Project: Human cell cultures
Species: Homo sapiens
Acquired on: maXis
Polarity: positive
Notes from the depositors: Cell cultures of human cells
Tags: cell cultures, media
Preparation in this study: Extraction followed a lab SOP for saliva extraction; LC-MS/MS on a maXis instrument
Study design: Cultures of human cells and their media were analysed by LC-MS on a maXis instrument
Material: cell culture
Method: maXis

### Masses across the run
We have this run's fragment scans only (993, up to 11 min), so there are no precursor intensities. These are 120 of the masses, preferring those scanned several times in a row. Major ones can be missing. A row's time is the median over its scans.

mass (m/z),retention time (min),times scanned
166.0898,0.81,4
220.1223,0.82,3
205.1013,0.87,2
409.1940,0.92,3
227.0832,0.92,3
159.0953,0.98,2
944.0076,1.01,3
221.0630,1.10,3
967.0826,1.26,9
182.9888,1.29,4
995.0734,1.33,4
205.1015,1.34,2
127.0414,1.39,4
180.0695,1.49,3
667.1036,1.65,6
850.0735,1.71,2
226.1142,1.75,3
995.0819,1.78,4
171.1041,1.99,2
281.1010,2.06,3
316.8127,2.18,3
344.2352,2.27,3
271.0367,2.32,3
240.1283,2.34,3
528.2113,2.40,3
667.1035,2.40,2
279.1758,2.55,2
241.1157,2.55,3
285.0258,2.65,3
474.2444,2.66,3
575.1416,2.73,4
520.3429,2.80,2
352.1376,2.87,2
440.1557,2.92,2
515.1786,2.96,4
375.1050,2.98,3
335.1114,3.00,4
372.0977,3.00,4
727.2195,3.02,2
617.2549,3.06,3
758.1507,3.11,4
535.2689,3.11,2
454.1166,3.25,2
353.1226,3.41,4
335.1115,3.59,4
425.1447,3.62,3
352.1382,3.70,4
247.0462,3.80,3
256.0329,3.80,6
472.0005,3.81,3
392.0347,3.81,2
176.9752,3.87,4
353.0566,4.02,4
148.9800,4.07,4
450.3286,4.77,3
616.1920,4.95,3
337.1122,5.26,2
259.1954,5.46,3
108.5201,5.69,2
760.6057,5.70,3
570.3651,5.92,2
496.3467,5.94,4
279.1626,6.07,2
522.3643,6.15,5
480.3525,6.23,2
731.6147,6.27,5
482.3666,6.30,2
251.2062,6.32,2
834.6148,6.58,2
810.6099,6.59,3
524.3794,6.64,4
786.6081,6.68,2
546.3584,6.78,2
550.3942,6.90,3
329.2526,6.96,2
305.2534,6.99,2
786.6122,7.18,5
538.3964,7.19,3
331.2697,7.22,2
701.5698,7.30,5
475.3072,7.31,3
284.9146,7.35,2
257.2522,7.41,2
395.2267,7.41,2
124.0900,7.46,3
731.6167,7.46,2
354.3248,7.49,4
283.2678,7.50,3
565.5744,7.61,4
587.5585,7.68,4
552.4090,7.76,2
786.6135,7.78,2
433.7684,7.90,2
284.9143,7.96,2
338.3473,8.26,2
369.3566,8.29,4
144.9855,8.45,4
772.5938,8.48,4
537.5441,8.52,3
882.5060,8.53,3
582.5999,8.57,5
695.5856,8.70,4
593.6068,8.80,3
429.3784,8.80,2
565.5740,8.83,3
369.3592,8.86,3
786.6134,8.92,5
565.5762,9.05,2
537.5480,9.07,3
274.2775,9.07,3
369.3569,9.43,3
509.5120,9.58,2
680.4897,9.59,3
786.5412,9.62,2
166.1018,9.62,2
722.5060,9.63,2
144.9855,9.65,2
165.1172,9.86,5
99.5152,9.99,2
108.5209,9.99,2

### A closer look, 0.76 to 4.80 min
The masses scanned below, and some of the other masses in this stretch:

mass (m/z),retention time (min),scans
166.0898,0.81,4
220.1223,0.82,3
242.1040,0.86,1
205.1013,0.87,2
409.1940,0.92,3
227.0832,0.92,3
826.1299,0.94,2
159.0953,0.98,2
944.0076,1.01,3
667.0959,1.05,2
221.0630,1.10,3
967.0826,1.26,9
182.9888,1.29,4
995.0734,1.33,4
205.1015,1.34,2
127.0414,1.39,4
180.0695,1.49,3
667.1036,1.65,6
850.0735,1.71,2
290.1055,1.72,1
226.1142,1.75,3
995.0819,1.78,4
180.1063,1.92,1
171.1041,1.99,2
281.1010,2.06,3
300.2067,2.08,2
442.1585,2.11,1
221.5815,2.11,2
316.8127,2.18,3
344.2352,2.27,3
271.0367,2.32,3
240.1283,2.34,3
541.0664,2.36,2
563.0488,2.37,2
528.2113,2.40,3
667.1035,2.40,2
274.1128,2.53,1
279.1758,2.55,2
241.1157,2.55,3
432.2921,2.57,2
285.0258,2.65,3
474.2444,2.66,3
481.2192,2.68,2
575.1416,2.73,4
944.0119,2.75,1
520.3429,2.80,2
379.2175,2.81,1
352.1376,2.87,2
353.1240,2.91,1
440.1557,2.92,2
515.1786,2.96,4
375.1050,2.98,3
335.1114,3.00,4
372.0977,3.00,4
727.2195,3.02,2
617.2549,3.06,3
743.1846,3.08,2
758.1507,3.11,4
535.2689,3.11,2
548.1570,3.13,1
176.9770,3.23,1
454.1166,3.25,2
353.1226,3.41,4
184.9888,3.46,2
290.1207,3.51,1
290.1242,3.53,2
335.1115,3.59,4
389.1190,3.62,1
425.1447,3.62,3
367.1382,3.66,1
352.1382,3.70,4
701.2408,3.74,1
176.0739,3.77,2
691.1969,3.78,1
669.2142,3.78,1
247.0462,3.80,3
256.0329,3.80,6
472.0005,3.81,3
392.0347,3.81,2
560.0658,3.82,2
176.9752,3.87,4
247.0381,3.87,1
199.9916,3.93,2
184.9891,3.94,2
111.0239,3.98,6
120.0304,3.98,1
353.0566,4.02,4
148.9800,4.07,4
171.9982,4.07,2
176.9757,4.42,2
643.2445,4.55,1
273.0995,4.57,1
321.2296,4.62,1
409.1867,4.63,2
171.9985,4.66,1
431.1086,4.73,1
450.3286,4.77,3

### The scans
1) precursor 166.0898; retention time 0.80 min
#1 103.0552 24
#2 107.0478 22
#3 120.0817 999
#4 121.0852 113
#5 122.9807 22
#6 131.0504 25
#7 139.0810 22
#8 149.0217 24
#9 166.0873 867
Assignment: [M+H]+ of C9H11NO2: Phenylalanine, NC(Cc1ccccc1)C(=O)O.
Candidates for C9H11NO2 [M+H]+, with the chance of each: Phenylalanine, NC(Cc1ccccc1)C(=O)O 93%; not listed 7%
Assigned peaks: 120.0817 C8H10N+ phenylalanine immonium; 166.0873 C9H12NO2+ precursor

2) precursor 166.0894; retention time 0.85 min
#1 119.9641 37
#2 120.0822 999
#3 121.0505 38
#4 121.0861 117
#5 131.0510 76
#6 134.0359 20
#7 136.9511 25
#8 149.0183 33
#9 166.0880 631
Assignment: [M+H]+ of C9H11NO2: Phenylalanine, NC(Cc1ccccc1)C(=O)O. Likely class: Carboxylic acids and derivatives.
Candidates for C9H11NO2 [M+H]+, with the chance of each: Phenylalanine, NC(Cc1ccccc1)C(=O)O 91%; not listed 9%
Assigned peaks: 120.0822 C8H10N+ phenylalanine immonium; 131.0510 C9H7O+ (H2O + NH3 lost); 166.0880 C9H12NO2+ precursor

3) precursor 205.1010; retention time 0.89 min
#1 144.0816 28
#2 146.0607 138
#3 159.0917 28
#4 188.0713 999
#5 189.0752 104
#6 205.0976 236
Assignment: Likely Tryptophan, NC(Cc1c[nH]c2ccccc12)C(=O)O (C11H12N2O2, [M+H]+). Likely class: Indoles and derivatives.
Candidates for C11H12N2O2 [M+H]+, with the chance of each: Tryptophan, NC(Cc1c[nH]c2ccccc12)C(=O)O 84%; not listed 16%
Assigned peaks: 146.0607 C9H8NO+ (C2H5NO lost); 188.0713 C11H10NO2+ (NH3 lost); 205.0976 C11H13N2O2+ precursor

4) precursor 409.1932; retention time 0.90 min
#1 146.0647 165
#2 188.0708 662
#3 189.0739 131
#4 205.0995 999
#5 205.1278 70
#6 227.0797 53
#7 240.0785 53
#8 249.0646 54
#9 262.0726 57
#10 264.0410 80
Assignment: Appears at about the same time as scan 3, and the two masses fit one molecule, C11H12N2O2, as [M+H]+ there and [2M+H]+ here. That would make the ion C22H25N4O4+.
Assigned peaks: 188.0708 C11H10NO2+; 205.0995 C11H13N2O2+; 227.0797 C8H11N4O4+; 240.0785 C13H10N3O2+

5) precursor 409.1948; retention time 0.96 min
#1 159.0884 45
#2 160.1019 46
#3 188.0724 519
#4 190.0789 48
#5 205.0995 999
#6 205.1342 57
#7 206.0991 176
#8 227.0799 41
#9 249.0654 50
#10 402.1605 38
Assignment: Appears at about the same time as scan 3, and together they fit one molecule, C11H12N2O2, as [M+H]+ there and [2M+H]+ here. So this ion is probably C22H25N4O4+.
Assigned peaks: 159.0884 C5H11N4O2+; 188.0724 C11H10NO2+; 205.0995 C11H13N2O2+; 205.1342 C12H17N2O+; 206.0991 C15H12N+; 227.0799 C8H11N4O4+

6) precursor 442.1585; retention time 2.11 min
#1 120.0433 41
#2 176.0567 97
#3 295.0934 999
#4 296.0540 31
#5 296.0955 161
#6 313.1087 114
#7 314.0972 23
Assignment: No confident formula. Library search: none.

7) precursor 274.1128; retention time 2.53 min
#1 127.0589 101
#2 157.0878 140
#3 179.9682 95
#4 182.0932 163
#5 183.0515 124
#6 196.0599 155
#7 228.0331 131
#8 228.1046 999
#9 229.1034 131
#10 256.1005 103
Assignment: Precursor loses H2O to 256.1005, CH2O2 to 228.1046. Ranked ion formulas (unconfirmed): C12H20NO4S+, score 0.44. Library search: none.

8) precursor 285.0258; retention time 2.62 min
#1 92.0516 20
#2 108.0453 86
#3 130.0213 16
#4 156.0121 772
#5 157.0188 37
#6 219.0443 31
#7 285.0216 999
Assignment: [M+H]+ of C10H9ClN4O2S: Sulfachloropyridazine, Nc1ccc(S(=O)(=O)Nc2ccc(Cl)nn2)cc1.
Candidates for C10H9ClN4O2S [M+H]+, with the chance of each: Sulfachloropyridazine, Nc1ccc(S(=O)(=O)Nc2ccc(Cl)nn2)cc1 90%; Sulfaclozine, Nc1ccc(S(=O)(=O)Nc2cncc(Cl)n2)cc1 4%; not listed 6%
Assigned peaks: 108.0453 C6H6NO+; 156.0121 C6H6NO2S+ (piece *S(=O)(=O)c1ccc(N)cc1); 157.0188 C4H5N4OS+; 285.0216 C10H10ClN4O2S+ precursor

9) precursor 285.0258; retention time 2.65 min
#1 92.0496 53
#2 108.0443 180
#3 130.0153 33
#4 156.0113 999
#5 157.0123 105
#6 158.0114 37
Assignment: [M+H]+ of C10H9ClN4O2S: Sulfachloropyridazine, Nc1ccc(S(=O)(=O)Nc2ccc(Cl)nn2)cc1.
Candidates for C10H9ClN4O2S [M+H]+, with the chance of each: Sulfachloropyridazine, Nc1ccc(S(=O)(=O)Nc2ccc(Cl)nn2)cc1 91%; Sulfaclozine, Nc1ccc(S(=O)(=O)Nc2cncc(Cl)n2)cc1 4%; not listed 5%
Assigned peaks: 92.0496 C6H6N+ (piece *c1ccc(N)cc1); 108.0443 C6H6NO+; 156.0113 C6H6NO2S+ (piece *S(=O)(=O)c1ccc(N)cc1)

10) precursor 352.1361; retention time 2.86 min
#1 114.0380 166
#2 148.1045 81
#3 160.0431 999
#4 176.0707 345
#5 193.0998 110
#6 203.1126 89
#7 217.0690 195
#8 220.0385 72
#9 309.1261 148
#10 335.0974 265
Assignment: Ion C16H22N3O4S+, likely [M+H]+ of C16H21N3O4S; structure open.
Assigned peaks: 114.0380 C5H8NS+; 160.0431 C6H10NO2S+; 176.0707 C10H10NO2+; 203.1126 C10H19O2S+; 217.0690 C13H13OS+; 309.1261 C15H21N2O3S+ (HNCO lost)

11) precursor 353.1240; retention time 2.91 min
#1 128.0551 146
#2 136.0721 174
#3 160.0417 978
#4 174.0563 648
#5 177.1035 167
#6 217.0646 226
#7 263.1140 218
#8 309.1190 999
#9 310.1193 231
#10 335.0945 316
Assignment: Precursor loses HNCO to 310.1193. No confident formula. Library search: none.

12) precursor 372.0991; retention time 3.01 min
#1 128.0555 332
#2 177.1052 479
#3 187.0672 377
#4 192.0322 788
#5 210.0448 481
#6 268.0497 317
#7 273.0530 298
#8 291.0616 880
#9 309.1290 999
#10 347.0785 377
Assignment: Ranked ion formulas (unconfirmed): C16H17F3N3O2S+, score 0.87. If right, neutral C16H16F3N3O2S, [M+H]+. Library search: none.

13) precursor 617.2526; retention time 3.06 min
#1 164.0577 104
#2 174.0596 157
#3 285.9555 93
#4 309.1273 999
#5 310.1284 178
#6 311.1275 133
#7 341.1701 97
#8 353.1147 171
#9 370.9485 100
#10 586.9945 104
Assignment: Tentative composition C30H41N4O6S2+. A better scan would help confirm this.
Assigned peaks: 174.0596 C7H12NO2S+

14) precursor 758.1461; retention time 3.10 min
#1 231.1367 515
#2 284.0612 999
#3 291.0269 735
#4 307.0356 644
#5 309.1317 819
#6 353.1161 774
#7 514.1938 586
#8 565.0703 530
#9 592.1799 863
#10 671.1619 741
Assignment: No confident formula. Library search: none.

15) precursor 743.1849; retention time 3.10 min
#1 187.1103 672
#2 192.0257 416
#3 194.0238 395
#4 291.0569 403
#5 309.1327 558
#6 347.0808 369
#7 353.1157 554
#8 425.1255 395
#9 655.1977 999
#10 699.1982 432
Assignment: Precursor loses CO2 to 699.1982. No confident formula. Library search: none.

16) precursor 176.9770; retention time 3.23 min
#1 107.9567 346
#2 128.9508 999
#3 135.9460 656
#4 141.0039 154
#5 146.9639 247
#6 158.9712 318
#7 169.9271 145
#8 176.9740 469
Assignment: Reads as inorganic or metal-containing ion. A better scan would help confirm this.

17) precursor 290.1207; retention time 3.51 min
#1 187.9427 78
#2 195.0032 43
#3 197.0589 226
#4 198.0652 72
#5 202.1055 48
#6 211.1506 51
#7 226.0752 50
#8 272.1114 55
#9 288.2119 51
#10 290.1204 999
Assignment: Precursor loses H2O to 272.1114. No confident formula. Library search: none.

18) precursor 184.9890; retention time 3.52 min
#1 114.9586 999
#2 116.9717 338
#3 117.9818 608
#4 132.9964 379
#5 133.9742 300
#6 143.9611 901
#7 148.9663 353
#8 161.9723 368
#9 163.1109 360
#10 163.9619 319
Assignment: Reads as inorganic or metal-containing ion. A better scan would help confirm this.

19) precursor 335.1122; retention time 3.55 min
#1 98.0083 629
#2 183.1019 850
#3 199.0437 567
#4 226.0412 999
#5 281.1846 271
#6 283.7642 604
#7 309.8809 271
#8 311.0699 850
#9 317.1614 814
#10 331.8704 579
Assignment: Tentative composition C16H19N2O4S+. A better scan would help confirm this.

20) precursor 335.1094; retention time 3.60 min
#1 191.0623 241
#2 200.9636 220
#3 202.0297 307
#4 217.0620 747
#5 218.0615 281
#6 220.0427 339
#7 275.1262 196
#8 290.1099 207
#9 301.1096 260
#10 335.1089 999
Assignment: Tentatively Penicillin G, CC1(C)SC2C(NC(=O)Cc3ccccc3)C(=O)N2C1C(=O)O or a related isomer (C16H18N2O4S, [M+H]+). A better scan would help confirm this.
Assigned peaks: 191.0623 C13H7N2+; 217.0620 C11H9N2O3+; 218.0615 C15H8NO+; 275.1262 C16H19O4+ (N2S lost); 335.1089 C16H19N2O4S+ precursor

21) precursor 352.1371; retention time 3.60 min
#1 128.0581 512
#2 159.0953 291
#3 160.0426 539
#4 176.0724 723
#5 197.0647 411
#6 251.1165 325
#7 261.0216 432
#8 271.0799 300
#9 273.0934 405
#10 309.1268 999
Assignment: Tentatively Penicillin G, CC1(C)SC2C(NC(=O)Cc3ccccc3)C(=O)N2C1C(=O)O or a related isomer (C16H18N2O4S, [M+NH4]+). A better scan would help confirm this.
Assigned peaks: 159.0953 C7H15N2S+; 160.0426 C6H10NO2S+; 176.0724 C10H10NO2+; 197.0647 C10H13O2S+; 309.1268 C15H21N2O3S+ (HNCO lost)

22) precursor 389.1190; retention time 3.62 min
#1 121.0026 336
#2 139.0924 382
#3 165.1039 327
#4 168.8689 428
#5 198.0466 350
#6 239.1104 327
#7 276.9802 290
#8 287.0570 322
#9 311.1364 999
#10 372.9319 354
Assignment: [M+Na]+ of C17H22N2O5S; best candidate, uncertain: COC(=O)C(NC(=O)Cc1ccccc1)C1NC(C(=O)O)C(C)(C)S1. Likely class: Carboxylic acids and derivatives. A better scan would help confirm this.
Candidates for C17H22N2O5S [M+Na]+, with the chance of each: COC(=O)C(NC(=O)Cc1ccccc1)C1NC(C(=O)O)C(C)(C)S1 61%; not listed 39%
Assigned peaks: 165.1039 C9H13N2O+; 311.1364 C16H20N2NaO3+ (CH2O2S lost)

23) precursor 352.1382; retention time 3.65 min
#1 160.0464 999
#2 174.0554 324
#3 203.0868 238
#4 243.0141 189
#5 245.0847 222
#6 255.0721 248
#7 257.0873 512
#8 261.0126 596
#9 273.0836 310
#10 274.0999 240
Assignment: Tentative composition C16H22N3O4S+. A better scan would help confirm this.
Candidates, with the chance of each: Penicillin G, CC1(C)SC2C(NC(=O)Cc3ccccc3)C(=O)N2C1C(=O)O as [M+NH4]+ 45%; Epicillin, CC1(C)SC2C(NC(=O)C(N)C3=CCC=CC3)C(=O)N2C1C(=O)O as [M+H]+ 6%; not listed 49%
Assigned peaks: 174.0554 C10H8NO2+; 203.0868 C8H15N2O2S+; 245.0847 C11H17O4S+; 257.0873 C12H17O4S+ (C4H5N3 lost); 274.0999 C14H16N3OS+ (C2H6O3 lost)

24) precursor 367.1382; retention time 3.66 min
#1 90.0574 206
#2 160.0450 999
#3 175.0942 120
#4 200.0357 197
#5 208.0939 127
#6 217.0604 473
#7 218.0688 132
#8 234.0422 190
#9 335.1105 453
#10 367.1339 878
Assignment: Elutes with scan 22, and the two masses fit one molecule, C17H22N2O5S, as [M+Na]+ there and [M+H]+ here. [M+H]+ of C17H22N2O5S; best candidate, uncertain: COC(=O)C(NC(=O)Cc1ccccc1)C1NC(C(=O)O)C(C)(C)S1. A better scan would help confirm this.
Candidates for C17H22N2O5S [M+H]+, with the chance of each: COC(=O)C(NC(=O)Cc1ccccc1)C1NC(C(=O)O)C(C)(C)S1 58%; not listed 42%
Assigned peaks: 160.0450 C6H10NO2S+; 200.0357 C11H6NO3+; 217.0604 C11H9N2O3+; 335.1105 C16H19N2O4S+ (CH4O lost); 367.1339 C17H23N2O5S+ precursor

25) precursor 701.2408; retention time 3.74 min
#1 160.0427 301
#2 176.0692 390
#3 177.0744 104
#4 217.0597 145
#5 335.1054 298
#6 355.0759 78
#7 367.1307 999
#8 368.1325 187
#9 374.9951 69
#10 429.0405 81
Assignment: Ranked ion formulas (unconfirmed): C41H32F3N4O4+, score 0.45. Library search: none.

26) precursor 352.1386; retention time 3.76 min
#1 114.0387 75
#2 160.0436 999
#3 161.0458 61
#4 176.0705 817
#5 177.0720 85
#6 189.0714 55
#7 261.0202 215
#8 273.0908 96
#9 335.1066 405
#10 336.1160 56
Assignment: Likely Penicillin G, CC1(C)SC2C(NC(=O)Cc3ccccc3)C(=O)N2C1C(=O)O or a close isomer (C16H18N2O4S, [M+NH4]+). Likely class: Peptidomimetics.
Assigned peaks: 114.0387 C5H8NS+; 160.0436 C6H10NO2S+; 176.0705 C10H10NO2+; 335.1066 C16H19N2O4S+ (NH3 lost)

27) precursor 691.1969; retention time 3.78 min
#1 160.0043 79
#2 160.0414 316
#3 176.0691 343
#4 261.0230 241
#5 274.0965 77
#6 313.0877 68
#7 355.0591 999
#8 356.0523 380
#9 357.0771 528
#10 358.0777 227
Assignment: Appears at about the same time as scan 26, and the two masses fit one molecule, C16H18N2O4S, as [M+NH4]+ there and [2M+Na]+ here. The ion is then C32H36N4NaO8S2+.

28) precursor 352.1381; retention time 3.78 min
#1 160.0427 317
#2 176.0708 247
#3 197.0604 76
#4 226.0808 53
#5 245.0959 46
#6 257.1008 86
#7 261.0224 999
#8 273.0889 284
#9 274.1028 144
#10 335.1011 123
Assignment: The ion is C16H22N3O4S+. A better scan would help confirm this. Much of the strong signal is not assigned to this ion.

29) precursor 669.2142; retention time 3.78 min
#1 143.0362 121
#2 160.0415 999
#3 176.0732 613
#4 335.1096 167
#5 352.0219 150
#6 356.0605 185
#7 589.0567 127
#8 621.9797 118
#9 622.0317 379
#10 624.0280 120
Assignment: Appears at about the same time as scan 26, and together they fit one molecule, C16H18N2O4S, as [M+NH4]+ there and [2M+H]+ here. So this ion is probably C32H37N4O8S2+.
Assigned peaks: 160.0415 C9H6NO2+

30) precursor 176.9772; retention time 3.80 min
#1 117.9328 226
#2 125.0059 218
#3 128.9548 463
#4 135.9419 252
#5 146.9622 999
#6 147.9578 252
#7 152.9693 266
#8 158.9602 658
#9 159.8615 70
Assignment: Reads as inorganic or metal-containing ion. A better scan would help confirm this.

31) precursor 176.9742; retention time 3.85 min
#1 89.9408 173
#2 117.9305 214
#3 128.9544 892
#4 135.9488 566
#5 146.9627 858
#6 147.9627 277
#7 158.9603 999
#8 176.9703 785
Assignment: Reads as inorganic or metal-containing ion.

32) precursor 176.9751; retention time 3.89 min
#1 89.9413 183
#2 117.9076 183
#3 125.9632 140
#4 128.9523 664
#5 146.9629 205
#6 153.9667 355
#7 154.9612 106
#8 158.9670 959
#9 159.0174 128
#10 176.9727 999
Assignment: Reads as inorganic or metal-containing ion.

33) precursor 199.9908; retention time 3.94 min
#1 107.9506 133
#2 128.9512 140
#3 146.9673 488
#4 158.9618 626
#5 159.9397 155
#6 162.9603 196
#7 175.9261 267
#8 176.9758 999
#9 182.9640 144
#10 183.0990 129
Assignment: Reads as inorganic or metal-containing ion.

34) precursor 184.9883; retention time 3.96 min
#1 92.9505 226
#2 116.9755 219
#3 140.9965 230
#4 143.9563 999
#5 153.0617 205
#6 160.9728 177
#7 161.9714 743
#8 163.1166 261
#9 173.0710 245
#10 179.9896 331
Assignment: Reads as inorganic or metal-containing ion. A better scan would help confirm this.

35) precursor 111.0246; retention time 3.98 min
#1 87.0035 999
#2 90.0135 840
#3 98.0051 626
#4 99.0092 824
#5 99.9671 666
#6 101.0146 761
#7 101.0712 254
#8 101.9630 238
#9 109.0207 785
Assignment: No confident formula. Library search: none.

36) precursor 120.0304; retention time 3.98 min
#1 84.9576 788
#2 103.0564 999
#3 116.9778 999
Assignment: Tentative composition C3H6NO4+.

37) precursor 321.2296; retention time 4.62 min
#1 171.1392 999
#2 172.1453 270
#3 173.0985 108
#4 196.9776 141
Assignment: Ion C16H33O6+, likely [M+H]+ of C16H32O6; structure open. Likely class: Fatty Acyls. A better scan would help confirm this.
Candidates for C16H32O6 [M+H]+, with the chance of each: 2-[2-[2-(2-hydroxyethoxy)ethoxy]ethoxy]ethyl octanoate, CCCCCCCC(=O)OCCOCCOCCOCCO 32%; not listed 68%
Assigned peaks: 171.1392 C10H19O2+; 173.0985 C12H13O+

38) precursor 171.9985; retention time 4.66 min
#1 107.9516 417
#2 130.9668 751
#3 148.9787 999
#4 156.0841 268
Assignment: Reads as inorganic or metal-containing ion. A better scan would help confirm this.

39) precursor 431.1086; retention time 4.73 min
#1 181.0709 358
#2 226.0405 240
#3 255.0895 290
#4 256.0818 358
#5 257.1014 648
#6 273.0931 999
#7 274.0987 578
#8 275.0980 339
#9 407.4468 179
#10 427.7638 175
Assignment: Ranked ion formulas (unconfirmed): C15H19N4O11+, score 0.14. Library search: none.

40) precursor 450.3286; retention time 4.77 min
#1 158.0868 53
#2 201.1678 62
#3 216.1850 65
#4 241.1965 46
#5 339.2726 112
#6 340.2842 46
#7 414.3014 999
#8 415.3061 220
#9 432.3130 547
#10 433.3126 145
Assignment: [M+H]+ of C26H43NO5: Glycoursodeoxycholic acid, CC(CCC(=O)NCC(=O)O)C1CCC2C3C(O)CC4CC(O)CCC4(C)C3CCC12C, or an isomer much like it. Likely class: Steroids and steroid derivatives.
Assigned peaks: 241.1965 C18H25+; 339.2726 C24H35O+; 340.2842 C20H38NO3+; 414.3014 C26H40NO3+ (2 H2O lost); 432.3130 C26H42NO4+ (H2O lost)

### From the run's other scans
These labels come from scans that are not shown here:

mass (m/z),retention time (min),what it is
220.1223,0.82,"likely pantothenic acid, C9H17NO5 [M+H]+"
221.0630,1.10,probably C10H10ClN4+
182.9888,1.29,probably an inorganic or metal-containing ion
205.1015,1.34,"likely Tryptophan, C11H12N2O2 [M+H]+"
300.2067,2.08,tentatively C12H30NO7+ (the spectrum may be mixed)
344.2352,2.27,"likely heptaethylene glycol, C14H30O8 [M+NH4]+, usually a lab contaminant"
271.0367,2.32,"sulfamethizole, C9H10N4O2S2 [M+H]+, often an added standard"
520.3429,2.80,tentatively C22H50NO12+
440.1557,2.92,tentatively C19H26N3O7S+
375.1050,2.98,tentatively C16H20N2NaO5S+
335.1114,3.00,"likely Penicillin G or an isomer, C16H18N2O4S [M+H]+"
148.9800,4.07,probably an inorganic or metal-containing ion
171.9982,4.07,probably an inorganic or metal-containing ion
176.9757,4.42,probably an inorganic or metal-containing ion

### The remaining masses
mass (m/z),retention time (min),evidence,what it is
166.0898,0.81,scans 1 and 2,"Phenylalanine, C9H11NO2 [M+H]+"
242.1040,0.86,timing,probably [M+Na]+ of the molecule that gives 220.1223 (likely pantothenic acid)
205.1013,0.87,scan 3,"likely Tryptophan, C11H12N2O2 [M+H]+"
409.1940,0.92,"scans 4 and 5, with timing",probably [2M+H]+ of the molecule that gives 205.1013 (likely Tryptophan)
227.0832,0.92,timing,probably [M+Na]+ of the molecule that gives 205.1013 (likely Tryptophan)
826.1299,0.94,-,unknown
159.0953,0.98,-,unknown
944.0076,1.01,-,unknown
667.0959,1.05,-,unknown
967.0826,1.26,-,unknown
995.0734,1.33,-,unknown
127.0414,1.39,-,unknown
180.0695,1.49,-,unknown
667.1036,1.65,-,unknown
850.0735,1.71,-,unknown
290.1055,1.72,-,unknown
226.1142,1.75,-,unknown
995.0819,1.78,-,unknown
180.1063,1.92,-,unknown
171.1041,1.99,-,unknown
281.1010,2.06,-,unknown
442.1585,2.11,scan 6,unknown
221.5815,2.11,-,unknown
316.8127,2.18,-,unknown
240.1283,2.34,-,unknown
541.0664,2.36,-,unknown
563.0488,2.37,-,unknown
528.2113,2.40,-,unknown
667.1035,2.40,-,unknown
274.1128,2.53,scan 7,unknown
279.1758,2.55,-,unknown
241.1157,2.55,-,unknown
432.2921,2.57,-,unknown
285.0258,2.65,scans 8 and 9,"Sulfachloropyridazine, C10H9ClN4O2S [M+H]+, often an added standard"
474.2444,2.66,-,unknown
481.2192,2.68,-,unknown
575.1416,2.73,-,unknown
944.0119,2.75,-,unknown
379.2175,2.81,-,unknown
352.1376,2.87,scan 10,probably C16H21N3O4S [M+H]+
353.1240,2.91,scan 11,unknown
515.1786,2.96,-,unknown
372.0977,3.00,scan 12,unknown
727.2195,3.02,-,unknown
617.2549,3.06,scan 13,tentatively C30H41N4O6S2+
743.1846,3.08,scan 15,unknown
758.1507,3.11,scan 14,unknown
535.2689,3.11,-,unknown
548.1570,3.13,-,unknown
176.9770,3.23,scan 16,probably an inorganic or metal-containing ion
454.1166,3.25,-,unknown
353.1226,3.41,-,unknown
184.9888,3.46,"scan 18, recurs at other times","probably an inorganic or metal-containing ion (perhaps background, or a peak's tail)"
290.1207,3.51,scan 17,unknown
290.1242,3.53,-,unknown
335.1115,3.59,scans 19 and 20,"tentatively Penicillin G or an isomer, C16H18N2O4S [M+H]+"
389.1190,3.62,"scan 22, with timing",probably [M+Na]+ of the molecule that gives 367.1382 (C17H22N2O5S)
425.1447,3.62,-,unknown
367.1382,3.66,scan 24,"tentatively COC(=O)C(NC(=O)Cc1ccccc1)C1NC(C(=O)O)C(C)(C)S1, C17H22N2O5S [M+H]+"
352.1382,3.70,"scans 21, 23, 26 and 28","likely Penicillin G or an isomer, C16H18N2O4S [M+NH4]+"
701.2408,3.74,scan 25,unknown
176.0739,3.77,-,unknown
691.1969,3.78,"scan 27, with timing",probably [2M+Na]+ of the molecule that gives 352.1382 (likely Penicillin G or an isomer)
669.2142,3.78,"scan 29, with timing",probably [2M+H]+ of the molecule that gives 352.1382 (likely Penicillin G or an isomer)
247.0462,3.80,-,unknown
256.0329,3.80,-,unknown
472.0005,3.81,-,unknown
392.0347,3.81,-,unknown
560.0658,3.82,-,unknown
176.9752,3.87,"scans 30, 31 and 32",probably an inorganic or metal-containing ion
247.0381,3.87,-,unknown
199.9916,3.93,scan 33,probably an inorganic or metal-containing ion
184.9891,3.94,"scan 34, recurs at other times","probably an inorganic or metal-containing ion (perhaps background, or a peak's tail)"
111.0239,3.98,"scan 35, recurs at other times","unknown (perhaps background, or a peak's tail)"
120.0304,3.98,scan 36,tentatively C3H6NO4+
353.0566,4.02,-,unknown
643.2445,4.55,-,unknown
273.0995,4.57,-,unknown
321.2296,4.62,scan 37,probably C16H32O6 [M+H]+
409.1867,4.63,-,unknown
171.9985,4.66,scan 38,probably an inorganic or metal-containing ion
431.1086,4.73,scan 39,unknown
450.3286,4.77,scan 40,"Glycoursodeoxycholic acid or an isomer, C26H43NO5 [M+H]+"

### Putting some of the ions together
- At 0.82 min, 2 masses probably come from one molecule, likely pantothenic acid (C9H17NO5): 220.1223 [M+H]+ and 242.1040 [M+Na]+.
- At 0.87 min, 3 masses probably come from one molecule, likely Tryptophan (C11H12N2O2): 205.1013 [M+H]+, 227.0832 [M+Na]+ and 409.1940 [2M+H]+.
- At 3.66 min, 2 masses probably come from one molecule, tentatively COC(=O)C(NC(=O)Cc1ccccc1)C1NC(C(=O)O)C(C)(C)S1 (C17H22N2O5S): 367.1382 [M+H]+ and 389.1190 [M+Na]+.
- At 3.70 min, 3 masses probably come from one molecule, likely Penicillin G or an isomer (C16H18N2O4S): 352.1382 [M+NH4]+, 669.2142 [2M+H]+ and 691.1969 [2M+Na]+.